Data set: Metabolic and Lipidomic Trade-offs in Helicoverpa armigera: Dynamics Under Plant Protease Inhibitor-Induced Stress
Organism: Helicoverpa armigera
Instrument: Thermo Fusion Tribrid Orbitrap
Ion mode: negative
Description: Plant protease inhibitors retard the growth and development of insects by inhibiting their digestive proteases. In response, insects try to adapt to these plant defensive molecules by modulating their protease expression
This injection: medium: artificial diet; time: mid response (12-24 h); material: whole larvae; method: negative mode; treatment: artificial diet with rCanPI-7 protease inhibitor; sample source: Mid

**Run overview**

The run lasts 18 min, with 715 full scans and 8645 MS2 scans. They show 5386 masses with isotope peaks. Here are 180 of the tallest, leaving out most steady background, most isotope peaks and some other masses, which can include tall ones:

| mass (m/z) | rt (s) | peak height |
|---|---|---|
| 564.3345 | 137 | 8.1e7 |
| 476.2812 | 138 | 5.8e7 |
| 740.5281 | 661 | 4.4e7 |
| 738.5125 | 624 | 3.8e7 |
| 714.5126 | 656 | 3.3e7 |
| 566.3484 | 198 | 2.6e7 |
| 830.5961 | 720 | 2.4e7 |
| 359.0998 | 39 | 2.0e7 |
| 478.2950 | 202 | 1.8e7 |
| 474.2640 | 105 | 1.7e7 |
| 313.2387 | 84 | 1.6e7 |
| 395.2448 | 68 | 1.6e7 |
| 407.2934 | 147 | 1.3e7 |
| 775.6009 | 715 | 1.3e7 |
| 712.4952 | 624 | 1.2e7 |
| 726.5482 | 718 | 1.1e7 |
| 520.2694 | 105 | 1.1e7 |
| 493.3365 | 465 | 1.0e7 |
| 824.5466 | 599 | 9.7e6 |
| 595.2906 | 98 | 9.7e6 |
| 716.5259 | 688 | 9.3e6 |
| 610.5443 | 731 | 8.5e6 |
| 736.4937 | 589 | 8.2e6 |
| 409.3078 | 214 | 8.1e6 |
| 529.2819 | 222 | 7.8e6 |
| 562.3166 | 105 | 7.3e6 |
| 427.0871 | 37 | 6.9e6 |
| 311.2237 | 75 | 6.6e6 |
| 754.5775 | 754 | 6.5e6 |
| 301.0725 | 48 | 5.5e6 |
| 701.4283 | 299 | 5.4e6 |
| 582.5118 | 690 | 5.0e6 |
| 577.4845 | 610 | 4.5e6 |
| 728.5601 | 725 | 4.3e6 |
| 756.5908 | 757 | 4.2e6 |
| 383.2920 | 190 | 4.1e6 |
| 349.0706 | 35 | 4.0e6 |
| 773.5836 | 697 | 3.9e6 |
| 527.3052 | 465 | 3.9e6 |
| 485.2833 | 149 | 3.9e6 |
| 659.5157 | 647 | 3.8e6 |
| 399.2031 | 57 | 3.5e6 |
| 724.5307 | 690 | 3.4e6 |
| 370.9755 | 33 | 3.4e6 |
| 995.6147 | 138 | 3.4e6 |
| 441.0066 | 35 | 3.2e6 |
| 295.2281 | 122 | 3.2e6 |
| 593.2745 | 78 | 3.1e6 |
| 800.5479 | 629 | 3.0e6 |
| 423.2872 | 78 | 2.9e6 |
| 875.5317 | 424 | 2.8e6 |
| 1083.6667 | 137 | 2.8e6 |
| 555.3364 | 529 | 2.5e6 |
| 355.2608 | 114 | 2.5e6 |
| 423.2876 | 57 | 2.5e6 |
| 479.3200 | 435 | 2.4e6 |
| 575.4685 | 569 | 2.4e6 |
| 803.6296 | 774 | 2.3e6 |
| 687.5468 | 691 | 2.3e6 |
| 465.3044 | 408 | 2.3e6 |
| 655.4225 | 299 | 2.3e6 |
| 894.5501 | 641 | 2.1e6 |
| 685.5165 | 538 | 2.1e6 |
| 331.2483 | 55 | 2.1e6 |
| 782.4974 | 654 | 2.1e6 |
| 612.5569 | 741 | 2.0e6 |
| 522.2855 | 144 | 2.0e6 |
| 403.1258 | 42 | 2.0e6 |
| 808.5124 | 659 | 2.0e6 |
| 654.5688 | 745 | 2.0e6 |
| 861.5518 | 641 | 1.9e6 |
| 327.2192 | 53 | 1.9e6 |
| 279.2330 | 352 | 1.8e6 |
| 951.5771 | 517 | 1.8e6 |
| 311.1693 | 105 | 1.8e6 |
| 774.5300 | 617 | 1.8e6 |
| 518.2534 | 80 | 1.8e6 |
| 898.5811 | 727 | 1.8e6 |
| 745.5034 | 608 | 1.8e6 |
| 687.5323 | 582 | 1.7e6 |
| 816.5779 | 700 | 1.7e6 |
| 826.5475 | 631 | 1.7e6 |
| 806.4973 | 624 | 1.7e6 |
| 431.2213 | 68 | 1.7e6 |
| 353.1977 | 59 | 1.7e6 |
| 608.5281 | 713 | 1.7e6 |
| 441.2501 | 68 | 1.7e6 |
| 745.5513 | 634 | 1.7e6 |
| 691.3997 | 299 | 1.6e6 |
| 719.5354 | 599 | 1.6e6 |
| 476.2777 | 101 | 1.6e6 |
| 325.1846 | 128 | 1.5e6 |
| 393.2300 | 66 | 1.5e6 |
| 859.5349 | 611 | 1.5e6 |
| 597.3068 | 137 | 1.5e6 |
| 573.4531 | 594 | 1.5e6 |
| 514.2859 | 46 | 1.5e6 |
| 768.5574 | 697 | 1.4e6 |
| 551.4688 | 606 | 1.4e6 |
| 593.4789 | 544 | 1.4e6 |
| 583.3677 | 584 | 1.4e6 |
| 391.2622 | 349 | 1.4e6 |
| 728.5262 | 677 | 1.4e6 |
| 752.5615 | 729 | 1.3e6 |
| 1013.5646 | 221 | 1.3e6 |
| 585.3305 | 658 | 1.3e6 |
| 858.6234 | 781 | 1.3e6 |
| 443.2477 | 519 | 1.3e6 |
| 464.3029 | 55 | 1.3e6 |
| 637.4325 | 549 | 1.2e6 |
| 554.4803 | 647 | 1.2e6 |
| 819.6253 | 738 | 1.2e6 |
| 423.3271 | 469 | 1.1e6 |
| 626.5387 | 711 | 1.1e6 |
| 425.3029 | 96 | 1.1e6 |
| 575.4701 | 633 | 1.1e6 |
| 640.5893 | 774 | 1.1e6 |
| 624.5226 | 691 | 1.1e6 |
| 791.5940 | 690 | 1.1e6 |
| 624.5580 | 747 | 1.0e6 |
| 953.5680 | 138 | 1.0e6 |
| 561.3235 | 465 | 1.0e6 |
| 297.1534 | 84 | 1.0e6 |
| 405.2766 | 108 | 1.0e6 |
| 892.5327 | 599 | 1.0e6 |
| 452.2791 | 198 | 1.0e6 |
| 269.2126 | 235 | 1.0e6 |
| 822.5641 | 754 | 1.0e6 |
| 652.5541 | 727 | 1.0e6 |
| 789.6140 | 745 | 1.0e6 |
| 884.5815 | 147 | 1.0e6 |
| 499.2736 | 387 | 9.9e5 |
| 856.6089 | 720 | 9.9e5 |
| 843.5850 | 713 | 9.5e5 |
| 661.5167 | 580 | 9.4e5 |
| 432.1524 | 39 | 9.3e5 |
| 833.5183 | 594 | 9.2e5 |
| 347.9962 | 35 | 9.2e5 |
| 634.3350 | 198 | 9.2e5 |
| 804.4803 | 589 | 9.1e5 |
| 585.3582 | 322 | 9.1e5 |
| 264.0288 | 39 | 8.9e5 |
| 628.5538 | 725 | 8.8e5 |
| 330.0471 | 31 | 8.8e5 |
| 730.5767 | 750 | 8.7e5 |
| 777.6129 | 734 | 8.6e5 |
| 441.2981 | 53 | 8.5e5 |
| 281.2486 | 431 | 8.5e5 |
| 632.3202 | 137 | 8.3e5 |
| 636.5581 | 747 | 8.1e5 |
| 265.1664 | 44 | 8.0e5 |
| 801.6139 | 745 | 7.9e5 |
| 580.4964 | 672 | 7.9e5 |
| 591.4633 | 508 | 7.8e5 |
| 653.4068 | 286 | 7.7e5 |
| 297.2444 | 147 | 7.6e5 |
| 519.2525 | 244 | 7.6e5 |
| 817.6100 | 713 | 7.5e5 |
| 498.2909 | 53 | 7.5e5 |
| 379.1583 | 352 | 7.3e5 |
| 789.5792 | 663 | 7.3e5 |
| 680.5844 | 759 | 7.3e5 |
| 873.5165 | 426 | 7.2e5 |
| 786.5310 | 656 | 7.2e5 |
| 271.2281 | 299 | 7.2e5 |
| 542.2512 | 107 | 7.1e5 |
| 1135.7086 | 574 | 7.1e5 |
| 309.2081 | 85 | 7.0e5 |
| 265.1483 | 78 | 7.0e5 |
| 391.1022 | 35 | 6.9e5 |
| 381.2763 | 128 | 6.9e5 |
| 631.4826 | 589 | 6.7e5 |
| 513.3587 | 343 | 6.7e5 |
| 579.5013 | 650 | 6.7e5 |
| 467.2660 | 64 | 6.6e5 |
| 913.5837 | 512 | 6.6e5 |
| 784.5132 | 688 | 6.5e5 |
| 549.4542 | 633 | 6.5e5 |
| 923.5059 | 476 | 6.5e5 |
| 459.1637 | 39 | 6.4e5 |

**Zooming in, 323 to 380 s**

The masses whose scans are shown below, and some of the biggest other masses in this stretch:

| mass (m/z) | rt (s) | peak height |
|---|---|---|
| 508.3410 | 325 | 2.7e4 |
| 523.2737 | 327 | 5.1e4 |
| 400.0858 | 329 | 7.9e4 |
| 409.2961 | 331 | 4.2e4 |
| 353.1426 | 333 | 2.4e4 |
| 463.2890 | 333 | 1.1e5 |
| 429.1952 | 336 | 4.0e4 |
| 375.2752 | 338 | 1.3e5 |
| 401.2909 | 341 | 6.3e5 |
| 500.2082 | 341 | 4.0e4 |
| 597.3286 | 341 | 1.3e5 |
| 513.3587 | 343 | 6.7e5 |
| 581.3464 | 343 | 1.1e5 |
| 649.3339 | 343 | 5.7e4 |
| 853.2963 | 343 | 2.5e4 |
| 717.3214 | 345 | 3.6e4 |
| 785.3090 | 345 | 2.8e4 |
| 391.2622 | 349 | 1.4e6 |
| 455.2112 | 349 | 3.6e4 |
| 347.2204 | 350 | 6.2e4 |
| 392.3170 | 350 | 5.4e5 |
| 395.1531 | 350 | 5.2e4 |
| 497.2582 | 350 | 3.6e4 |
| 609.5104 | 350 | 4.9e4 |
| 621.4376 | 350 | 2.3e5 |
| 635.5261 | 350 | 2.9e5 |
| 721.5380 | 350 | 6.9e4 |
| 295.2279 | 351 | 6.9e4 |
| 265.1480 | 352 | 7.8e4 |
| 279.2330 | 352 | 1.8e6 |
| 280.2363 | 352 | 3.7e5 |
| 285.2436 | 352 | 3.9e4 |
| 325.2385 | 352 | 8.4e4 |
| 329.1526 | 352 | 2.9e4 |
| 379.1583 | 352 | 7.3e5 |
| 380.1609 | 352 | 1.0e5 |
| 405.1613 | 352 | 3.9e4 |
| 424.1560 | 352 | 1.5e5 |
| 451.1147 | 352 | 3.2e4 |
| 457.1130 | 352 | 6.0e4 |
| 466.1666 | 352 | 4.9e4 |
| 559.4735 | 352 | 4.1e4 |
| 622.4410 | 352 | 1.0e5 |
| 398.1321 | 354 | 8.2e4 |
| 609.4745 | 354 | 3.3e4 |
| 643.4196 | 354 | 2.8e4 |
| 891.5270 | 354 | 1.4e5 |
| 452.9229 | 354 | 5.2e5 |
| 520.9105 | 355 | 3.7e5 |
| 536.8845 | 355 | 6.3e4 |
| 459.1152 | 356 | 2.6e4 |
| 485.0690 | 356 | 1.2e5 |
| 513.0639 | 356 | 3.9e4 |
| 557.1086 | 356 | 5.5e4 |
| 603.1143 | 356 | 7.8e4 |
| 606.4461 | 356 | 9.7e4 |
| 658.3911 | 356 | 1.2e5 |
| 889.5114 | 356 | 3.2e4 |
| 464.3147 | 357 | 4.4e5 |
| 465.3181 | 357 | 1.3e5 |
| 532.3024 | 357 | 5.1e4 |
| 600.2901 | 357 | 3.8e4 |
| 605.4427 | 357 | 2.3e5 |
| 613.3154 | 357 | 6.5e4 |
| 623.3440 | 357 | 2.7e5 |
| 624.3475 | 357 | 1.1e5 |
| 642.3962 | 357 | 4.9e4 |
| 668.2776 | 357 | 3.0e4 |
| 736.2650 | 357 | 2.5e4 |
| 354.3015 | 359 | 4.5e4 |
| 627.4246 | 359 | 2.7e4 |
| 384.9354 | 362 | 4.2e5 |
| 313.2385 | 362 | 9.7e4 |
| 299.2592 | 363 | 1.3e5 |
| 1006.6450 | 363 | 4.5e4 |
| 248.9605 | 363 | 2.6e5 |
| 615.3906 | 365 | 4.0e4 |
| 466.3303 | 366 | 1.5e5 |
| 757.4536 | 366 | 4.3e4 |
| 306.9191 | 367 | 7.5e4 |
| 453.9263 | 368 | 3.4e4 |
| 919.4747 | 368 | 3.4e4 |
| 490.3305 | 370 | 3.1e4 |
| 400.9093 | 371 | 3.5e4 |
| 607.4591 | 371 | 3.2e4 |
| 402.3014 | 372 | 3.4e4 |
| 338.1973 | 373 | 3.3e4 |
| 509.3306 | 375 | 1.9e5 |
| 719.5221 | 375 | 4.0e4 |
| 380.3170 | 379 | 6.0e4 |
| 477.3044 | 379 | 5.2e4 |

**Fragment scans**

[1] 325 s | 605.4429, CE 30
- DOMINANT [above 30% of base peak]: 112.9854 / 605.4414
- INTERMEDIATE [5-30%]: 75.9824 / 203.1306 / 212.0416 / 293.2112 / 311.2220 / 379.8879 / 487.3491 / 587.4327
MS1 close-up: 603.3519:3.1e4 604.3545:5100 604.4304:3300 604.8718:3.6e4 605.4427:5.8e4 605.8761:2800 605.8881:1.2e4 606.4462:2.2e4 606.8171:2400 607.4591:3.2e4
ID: Tentative composition C36H61O7-.

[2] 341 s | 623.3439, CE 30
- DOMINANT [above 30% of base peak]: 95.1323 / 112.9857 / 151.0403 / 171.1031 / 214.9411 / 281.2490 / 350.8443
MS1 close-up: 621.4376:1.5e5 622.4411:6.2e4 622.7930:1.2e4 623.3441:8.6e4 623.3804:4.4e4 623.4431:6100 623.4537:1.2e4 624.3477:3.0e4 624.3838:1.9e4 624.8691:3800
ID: Tentative composition C33H51O11-. This scan alone may not settle the call. Estimated probability 0.76.
Assigned peaks: 151.0403: C8H7O3-; 171.1031: C9H15O3-; 281.2490: C18H33O2-

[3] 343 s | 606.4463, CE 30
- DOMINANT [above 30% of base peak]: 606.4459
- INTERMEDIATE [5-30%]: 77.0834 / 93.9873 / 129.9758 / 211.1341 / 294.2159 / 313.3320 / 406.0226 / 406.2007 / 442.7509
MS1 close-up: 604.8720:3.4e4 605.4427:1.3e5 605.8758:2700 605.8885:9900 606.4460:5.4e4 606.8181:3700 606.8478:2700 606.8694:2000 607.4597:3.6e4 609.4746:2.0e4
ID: Tentative composition C36H61O7-. What was isolated is the M+1 isotope of that ion.

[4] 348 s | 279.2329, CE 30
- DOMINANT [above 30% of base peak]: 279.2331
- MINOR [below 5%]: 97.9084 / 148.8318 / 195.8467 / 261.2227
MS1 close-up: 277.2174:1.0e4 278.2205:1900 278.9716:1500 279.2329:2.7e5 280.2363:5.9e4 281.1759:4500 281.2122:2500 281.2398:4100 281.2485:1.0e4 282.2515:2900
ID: Reads as inorganic or metal-containing ion. Estimated probability 0.80.

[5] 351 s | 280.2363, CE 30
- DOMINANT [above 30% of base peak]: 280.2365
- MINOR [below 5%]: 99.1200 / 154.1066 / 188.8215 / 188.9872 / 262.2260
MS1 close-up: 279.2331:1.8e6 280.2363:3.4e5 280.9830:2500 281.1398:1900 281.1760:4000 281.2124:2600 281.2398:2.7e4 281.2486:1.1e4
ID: Tentative composition C18H31O2-. What was isolated is the M+1 isotope of that ion.

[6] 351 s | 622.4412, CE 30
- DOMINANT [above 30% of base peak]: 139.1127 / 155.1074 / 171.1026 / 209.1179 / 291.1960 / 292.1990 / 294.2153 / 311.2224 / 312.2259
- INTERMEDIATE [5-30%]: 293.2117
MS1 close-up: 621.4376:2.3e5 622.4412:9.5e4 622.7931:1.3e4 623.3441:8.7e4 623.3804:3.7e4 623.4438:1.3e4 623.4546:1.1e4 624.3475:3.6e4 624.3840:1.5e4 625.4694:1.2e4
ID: Tentative composition C36H61O8-. What was isolated is the M+1 isotope of that ion.

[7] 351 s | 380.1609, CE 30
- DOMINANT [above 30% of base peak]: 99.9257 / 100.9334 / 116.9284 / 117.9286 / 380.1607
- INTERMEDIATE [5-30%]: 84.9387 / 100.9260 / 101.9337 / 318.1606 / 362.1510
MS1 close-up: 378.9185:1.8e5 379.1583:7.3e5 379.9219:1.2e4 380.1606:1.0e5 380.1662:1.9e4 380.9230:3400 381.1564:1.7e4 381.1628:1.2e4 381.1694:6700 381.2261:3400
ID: Mass differences fit H2O to 362.1510.

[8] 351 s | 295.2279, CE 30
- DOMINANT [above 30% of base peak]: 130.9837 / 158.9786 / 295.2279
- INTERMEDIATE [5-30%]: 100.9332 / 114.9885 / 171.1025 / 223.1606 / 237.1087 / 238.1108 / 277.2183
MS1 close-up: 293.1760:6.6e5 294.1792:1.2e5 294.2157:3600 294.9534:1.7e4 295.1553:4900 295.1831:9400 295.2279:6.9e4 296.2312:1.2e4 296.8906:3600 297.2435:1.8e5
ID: Composition C18H31O3-; not identified further.

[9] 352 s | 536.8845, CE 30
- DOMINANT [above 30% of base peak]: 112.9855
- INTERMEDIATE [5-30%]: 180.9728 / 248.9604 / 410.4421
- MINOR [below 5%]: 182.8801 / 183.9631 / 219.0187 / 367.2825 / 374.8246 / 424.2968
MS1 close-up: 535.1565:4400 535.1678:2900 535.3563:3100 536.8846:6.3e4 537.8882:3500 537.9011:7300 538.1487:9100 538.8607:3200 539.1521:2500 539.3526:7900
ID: Reads as inorganic or metal-containing ion. Estimated probability 0.80.

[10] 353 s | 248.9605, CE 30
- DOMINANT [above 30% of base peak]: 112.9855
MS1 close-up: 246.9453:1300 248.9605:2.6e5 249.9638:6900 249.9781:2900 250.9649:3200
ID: Reads as inorganic or metal-containing ion. Estimated probability 0.65.

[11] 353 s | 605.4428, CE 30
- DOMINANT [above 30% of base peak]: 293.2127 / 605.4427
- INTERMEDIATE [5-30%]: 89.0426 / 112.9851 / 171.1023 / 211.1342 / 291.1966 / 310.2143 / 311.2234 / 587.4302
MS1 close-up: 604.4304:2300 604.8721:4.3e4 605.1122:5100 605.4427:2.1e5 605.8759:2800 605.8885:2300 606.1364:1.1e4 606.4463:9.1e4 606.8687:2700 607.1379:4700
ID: Tentative composition C36H61O7-. Estimated probability 0.66.
Assigned peaks: 171.1023: C9H15O3-; 211.1342: C12H19O3-; 291.1966: C18H27O3-; 293.2127: C18H29O3-; 310.2143: C18H30O4-•; 311.2234: C18H31O4-; 587.4302: C36H59O6- (loss of H2O); 605.4427: precursor

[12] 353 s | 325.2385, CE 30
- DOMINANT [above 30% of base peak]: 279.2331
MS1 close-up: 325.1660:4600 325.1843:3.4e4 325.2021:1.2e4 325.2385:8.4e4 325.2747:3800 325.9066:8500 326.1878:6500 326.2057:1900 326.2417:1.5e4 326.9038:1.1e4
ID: Composition C19H33O4-; not identified further. Estimated probability 1.00.
Assigned peaks: 279.2331: C18H31O2- (loss of CH2O2)

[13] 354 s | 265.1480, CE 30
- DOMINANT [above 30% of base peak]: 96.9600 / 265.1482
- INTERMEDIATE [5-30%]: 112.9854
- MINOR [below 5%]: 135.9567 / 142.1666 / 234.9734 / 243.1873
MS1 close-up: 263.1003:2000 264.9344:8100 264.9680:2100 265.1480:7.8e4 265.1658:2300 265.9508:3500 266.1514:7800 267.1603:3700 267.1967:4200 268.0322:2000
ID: [M-H]- of C12H26O4S; a weak lead is Dodecyl sulfate, CCCCCCCCCCCCOS(=O)(=O)O or something close to it. Estimated probability 0.52.
Assigned peaks: 96.9600: HO4S-; 265.1482: precursor

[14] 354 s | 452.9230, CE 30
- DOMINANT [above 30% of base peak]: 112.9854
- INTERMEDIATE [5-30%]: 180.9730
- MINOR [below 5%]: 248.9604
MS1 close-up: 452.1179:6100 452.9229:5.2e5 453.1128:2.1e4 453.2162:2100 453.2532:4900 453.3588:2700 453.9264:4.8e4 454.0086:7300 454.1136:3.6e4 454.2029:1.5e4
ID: Likely salt cluster ion: C7H7O14Na6-. Estimated probability 0.96.

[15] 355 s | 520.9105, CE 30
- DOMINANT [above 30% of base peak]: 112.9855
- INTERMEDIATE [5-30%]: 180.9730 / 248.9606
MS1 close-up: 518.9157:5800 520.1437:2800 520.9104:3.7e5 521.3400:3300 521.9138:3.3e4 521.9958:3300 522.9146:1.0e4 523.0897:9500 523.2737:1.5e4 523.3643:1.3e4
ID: Reads as inorganic or metal-containing ion. Estimated probability 0.80.

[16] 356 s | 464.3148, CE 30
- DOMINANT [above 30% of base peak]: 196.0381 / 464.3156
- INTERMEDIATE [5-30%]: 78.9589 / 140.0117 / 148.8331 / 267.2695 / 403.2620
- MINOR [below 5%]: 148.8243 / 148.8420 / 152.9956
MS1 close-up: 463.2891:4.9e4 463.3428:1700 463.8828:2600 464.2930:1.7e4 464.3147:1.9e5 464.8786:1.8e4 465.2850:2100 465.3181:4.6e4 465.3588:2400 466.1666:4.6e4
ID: Composition C23H47NO6P-; not identified further. Estimated probability 1.00.
Assigned peaks: 78.9589: O3P-; 140.0117: C2H7NO4P-; 152.9956: C3H6O5P-; 196.0381: C5H11NO5P-; 267.2695: C18H35O-; 403.2620: C21H40O5P- (loss of C2H7NO); 464.3156: precursor

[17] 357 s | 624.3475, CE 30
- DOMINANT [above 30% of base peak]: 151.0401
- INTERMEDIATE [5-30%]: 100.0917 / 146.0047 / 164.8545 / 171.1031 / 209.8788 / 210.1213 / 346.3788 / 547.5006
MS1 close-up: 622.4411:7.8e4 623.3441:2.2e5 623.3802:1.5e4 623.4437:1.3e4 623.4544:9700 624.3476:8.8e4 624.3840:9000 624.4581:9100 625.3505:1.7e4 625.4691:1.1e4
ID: Tentative composition C33H51O11-. What was isolated is the M+1 isotope of that ion.

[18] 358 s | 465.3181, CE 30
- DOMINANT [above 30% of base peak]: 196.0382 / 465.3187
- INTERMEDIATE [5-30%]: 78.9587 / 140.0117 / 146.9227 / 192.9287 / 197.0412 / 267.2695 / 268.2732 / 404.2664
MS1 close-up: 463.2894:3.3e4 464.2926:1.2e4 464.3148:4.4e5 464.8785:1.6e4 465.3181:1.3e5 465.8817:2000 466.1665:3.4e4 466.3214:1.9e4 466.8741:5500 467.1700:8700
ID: Composition C23H47NO6P-; not identified further. What was isolated is the M+1 isotope of that ion. Estimated probability 0.97.

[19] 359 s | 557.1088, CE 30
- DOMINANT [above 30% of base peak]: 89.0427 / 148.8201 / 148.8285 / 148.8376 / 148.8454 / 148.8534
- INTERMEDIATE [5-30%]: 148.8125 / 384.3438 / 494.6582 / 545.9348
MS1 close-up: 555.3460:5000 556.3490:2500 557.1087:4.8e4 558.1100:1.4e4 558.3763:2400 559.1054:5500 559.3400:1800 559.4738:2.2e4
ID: Reads as inorganic or metal-containing ion. Estimated probability 0.65.

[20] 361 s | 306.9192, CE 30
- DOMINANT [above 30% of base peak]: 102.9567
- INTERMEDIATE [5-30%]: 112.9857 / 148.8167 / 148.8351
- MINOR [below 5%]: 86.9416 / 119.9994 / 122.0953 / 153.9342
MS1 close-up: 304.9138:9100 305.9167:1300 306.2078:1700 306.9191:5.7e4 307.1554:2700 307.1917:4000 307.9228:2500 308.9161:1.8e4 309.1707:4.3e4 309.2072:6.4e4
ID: Reads as inorganic or metal-containing ion. Estimated probability 0.80.

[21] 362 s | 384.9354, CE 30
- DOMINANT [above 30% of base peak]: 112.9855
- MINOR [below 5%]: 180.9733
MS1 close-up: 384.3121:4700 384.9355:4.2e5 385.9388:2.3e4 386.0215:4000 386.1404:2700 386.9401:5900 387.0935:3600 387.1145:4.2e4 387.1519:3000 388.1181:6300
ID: Likely salt cluster ion: C6O6F9Na2-. Estimated probability 0.96.

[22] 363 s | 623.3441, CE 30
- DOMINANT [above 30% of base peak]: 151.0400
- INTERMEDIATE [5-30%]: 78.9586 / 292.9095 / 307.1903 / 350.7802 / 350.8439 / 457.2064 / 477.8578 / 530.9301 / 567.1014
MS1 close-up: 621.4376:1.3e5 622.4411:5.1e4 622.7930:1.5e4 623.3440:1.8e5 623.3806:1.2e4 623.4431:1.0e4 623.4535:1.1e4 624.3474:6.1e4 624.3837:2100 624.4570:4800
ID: Tentative composition C33H51O11-. Estimated probability 0.68.
Assigned peaks: 151.0400: C8H7O3-; 307.1903: C18H27O4-; 457.2064: C22H33O10-

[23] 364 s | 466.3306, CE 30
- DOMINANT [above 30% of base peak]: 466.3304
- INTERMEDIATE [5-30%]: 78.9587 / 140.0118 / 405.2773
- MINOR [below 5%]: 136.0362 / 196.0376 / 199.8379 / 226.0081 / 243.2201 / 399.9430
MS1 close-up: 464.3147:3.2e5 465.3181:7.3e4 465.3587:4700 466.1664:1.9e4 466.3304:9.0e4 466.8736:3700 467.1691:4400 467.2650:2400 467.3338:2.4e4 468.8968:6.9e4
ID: A weak lead: LPE O-18:0, C23H50NO6P, [M-H]-. Estimated probability 0.66.
Assigned peaks: 78.9587: O3P-; 140.0118: C2H7NO4P-; 196.0376: C5H11NO5P-; 405.2773: C21H42O5P- (loss of C2H7NO); 466.3304: precursor

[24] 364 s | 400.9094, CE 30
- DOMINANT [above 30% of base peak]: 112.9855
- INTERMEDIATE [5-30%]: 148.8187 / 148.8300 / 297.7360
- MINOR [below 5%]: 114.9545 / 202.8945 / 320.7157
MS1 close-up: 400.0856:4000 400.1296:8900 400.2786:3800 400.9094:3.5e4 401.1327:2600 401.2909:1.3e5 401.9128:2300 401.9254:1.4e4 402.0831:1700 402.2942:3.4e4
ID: Reads as inorganic or metal-containing ion. Estimated probability 0.80. The spectrum may be mixed.

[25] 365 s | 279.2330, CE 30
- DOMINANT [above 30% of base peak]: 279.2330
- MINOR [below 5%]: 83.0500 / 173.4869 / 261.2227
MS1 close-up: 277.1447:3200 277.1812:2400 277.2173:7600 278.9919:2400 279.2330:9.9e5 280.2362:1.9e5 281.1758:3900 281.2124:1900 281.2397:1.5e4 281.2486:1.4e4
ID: Composition C18H31O2-; not identified further. This scan alone may not settle the call.

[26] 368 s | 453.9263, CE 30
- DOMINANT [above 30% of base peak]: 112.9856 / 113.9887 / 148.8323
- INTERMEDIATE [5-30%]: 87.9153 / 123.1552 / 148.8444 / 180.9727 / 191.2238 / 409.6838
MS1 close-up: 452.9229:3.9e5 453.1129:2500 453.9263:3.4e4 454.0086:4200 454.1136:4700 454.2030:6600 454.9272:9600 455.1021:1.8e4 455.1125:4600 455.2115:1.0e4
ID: Reads as inorganic or metal-containing ion. Estimated probability 0.80.

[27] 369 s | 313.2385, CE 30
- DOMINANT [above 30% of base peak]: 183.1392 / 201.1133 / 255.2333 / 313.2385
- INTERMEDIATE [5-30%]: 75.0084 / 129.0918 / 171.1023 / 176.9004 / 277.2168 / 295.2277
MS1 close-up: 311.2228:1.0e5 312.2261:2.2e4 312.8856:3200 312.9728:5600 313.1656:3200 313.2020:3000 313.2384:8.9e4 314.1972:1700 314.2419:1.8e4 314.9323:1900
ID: Composition C18H33O4-; not identified further. Estimated probability 1.00.
Assigned peaks: 75.0084: C2H3O3-; 129.0918: C7H13O2-; 171.1023: C9H15O3-; 183.1392: C11H19O2-; 201.1133: C10H17O4-; 255.2333: C16H31O2- (loss of C2H2O2); 277.2168: C18H29O2- (loss of 2 H2O); 295.2277: C18H31O3- (loss of H2O); 313.2385: precursor

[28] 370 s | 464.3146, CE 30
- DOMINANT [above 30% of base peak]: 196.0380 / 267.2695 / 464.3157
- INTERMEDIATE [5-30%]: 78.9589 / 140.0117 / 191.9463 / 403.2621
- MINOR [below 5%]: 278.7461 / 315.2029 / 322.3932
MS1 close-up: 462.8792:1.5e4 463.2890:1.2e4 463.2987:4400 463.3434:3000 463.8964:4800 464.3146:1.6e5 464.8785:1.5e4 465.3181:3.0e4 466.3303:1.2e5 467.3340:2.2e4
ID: Composition C23H47NO6P-; not identified further. Estimated probability 1.00.
Assigned peaks: 78.9589: O3P-; 140.0117: C2H7NO4P-; 196.0380: C5H11NO5P-; 267.2695: C18H35O-; 403.2621: C21H40O5P- (loss of C2H7NO); 464.3157: precursor

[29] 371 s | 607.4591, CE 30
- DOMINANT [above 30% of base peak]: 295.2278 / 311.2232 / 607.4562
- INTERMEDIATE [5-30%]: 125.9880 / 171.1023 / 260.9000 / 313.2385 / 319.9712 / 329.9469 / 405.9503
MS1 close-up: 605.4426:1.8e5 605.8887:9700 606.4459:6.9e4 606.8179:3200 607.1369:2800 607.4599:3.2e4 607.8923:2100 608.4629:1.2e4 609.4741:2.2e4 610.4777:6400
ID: Tentative composition C36H63O7-.

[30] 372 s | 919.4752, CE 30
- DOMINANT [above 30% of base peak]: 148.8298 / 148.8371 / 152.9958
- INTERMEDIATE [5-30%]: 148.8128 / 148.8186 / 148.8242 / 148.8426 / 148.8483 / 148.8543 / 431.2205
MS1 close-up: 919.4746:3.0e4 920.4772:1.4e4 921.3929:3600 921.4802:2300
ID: Tentative composition C45H77O15P2-. This scan alone may not settle the call. Much of the strong signal is not assigned to this ion.

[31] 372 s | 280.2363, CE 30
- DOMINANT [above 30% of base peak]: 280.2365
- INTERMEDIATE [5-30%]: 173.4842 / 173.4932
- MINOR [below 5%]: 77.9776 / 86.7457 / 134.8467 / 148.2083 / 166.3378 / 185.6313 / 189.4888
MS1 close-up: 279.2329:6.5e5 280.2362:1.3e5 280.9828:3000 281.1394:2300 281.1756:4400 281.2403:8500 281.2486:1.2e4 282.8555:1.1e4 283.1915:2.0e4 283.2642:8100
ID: Composition C18H31O2-; not identified further. What was isolated is the M+1 isotope of that ion.

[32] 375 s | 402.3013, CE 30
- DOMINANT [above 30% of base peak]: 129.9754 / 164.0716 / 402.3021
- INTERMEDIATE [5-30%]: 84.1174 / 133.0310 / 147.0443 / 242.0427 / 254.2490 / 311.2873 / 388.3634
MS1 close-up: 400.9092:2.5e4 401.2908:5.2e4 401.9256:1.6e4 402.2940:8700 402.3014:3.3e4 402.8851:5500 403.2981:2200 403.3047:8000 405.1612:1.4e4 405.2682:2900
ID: [M-H]- of C25H41NO3; a weak lead is Phe-C16:0, CCCCCCCCCCCCCCCC(=O)NC(Cc1ccccc1)C(=O)O or something close to it. Much of the strong signal is not assigned to this ion.

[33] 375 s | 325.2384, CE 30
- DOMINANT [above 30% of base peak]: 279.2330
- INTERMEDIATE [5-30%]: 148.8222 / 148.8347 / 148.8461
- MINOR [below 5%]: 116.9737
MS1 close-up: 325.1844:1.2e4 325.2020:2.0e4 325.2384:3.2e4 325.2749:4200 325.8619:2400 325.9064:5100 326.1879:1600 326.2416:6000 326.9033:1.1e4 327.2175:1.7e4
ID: Composition C19H33O4-; not identified further. Estimated probability 0.96.
Assigned peaks: 279.2330: C18H31O2- (loss of CH2O2)

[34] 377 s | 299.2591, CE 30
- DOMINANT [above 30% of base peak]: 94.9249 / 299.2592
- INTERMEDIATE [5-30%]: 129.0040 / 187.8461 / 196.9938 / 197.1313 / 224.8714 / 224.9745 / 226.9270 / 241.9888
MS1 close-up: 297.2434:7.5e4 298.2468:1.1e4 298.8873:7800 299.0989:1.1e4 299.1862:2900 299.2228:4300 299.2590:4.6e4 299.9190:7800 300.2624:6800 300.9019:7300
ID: Tentative composition C18H35O3-. Much of the strong signal is not assigned to this ion.

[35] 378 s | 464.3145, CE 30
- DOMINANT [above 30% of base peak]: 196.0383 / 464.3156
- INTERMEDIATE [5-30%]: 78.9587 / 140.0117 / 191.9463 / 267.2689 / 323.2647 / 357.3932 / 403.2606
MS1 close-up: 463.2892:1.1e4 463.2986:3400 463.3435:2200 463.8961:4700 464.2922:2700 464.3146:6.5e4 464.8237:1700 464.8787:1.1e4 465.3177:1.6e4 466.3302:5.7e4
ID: Composition C23H47NO6P-; not identified further. Estimated probability 1.00. Class: Glycerophospholipids.
Assigned peaks: 78.9587: O3P-; 140.0117: C2H7NO4P-; 196.0383: C5H11NO5P-; 267.2689: C18H35O-; 403.2606: C21H40O5P- (loss of C2H7NO); 464.3156: precursor

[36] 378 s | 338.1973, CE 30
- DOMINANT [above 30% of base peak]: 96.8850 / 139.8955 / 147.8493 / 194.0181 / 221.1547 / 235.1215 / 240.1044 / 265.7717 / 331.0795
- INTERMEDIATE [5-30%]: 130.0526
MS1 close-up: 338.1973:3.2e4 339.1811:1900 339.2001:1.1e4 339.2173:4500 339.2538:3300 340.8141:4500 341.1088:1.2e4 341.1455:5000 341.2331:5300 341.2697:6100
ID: Tentative composition C18H28NO5-. Much of the strong signal is not assigned to this ion.

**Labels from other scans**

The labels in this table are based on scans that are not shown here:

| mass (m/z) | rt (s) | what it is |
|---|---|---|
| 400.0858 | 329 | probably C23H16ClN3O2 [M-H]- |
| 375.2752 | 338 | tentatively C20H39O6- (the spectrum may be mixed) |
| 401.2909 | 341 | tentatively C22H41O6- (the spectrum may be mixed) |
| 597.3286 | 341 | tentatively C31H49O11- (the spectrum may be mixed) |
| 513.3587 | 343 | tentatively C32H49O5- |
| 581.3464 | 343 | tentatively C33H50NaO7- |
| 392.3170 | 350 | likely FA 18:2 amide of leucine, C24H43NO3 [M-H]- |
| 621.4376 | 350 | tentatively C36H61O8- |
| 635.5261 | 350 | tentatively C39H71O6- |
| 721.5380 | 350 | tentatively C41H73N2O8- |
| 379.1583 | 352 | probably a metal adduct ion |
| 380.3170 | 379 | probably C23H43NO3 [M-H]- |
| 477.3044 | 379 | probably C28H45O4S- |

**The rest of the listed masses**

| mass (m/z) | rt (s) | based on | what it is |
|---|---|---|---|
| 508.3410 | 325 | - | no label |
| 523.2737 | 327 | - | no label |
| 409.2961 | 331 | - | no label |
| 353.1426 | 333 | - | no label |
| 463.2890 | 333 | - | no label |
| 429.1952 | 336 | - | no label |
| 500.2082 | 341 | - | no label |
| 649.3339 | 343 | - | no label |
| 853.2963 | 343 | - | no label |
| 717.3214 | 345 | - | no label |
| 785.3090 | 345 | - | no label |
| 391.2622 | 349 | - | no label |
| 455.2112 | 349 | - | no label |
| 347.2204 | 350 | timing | probably [M-H+HCOONa]- of the molecule that gives 325.2385 (C18H32O2) |
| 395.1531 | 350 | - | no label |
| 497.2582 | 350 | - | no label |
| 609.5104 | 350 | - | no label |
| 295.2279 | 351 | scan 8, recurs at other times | probably C18H31O3- (perhaps background, or a peak's tail) |
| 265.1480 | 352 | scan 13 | tentatively Dodecyl sulfate or an isomer, C12H26O4S [M-H]-, usually a lab contaminant |
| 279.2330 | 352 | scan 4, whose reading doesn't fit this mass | no label |
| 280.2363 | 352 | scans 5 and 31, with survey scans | probably an isotope peak of 279.2330 |
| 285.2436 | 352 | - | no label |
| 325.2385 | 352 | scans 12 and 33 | C19H33O4-, which with 347.2204 and 559.4735 fits [M+HCOO]- of C18H32O2 |
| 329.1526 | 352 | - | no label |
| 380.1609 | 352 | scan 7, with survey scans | probably an isotope peak of 379.1583 |
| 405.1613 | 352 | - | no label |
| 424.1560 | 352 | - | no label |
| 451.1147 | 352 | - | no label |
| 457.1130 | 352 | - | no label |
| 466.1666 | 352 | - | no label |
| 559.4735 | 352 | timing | probably [2M-H]- of the molecule that gives 325.2385 (C18H32O2) |
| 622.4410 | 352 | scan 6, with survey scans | probably an isotope peak of 621.4376 |
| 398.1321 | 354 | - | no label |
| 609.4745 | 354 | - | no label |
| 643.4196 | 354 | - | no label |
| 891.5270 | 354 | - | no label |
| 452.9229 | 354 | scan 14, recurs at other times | probably a salt cluster ion (perhaps background, or a peak's tail) |
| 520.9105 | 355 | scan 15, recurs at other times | probably an inorganic or metal-containing ion (perhaps background, or a peak's tail) |
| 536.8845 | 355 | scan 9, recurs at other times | probably an inorganic or metal-containing ion (perhaps background, or a peak's tail) |
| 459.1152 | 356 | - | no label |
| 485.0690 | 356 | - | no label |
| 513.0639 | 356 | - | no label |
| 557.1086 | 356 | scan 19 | probably an inorganic or metal-containing ion |
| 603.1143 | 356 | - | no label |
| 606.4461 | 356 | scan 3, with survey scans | probably an isotope peak of 605.4427 |
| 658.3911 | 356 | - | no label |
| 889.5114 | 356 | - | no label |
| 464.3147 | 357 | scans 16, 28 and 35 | C23H47NO6P- |
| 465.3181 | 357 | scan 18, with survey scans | probably an isotope peak of 464.3147 |
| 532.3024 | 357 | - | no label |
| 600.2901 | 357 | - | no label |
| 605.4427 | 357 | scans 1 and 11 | tentatively C36H61O7- |
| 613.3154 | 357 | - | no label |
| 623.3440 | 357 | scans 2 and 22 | tentatively C33H51O11- |
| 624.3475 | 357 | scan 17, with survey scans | probably an isotope peak of 623.3440 |
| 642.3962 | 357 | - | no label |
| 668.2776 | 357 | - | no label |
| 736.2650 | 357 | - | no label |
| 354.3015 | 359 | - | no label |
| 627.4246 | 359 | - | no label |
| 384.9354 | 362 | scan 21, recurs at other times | probably a salt cluster ion (perhaps background, or a peak's tail) |
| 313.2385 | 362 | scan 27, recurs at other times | C18H33O4- (perhaps background, or a peak's tail) |
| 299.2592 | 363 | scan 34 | tentatively C18H35O3- (the spectrum may be mixed) |
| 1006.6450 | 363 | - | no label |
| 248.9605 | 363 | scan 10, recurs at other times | probably an inorganic or metal-containing ion (perhaps background, or a peak's tail) |
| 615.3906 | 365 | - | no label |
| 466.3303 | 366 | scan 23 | tentatively LPE O-18:0, C23H50NO6P [M-H]- |
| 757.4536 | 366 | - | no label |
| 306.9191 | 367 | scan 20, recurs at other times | probably an inorganic or metal-containing ion (perhaps background, or a peak's tail) |
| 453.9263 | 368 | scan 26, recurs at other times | probably an inorganic or metal-containing ion (perhaps background, or a peak's tail) |
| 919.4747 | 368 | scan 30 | tentatively C45H77O15P2- (the spectrum may be mixed) |
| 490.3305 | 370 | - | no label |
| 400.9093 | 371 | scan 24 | probably an inorganic or metal-containing ion |
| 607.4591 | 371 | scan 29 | tentatively C36H63O7- |
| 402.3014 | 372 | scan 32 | tentatively Phe-C16:0 or an isomer, C25H41NO3 [M-H]- (the spectrum may be mixed) |
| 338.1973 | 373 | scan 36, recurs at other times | tentatively C18H28NO5- (the spectrum may be mixed) (perhaps background, or a peak's tail) |
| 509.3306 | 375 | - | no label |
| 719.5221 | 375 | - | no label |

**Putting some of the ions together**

- At 352 s, 3 masses probably come from one molecule, C18H32O2: 325.2385 [M+HCOO]-, 347.2204 [M-H+HCOONa]- and 559.4735 [2M-H]-.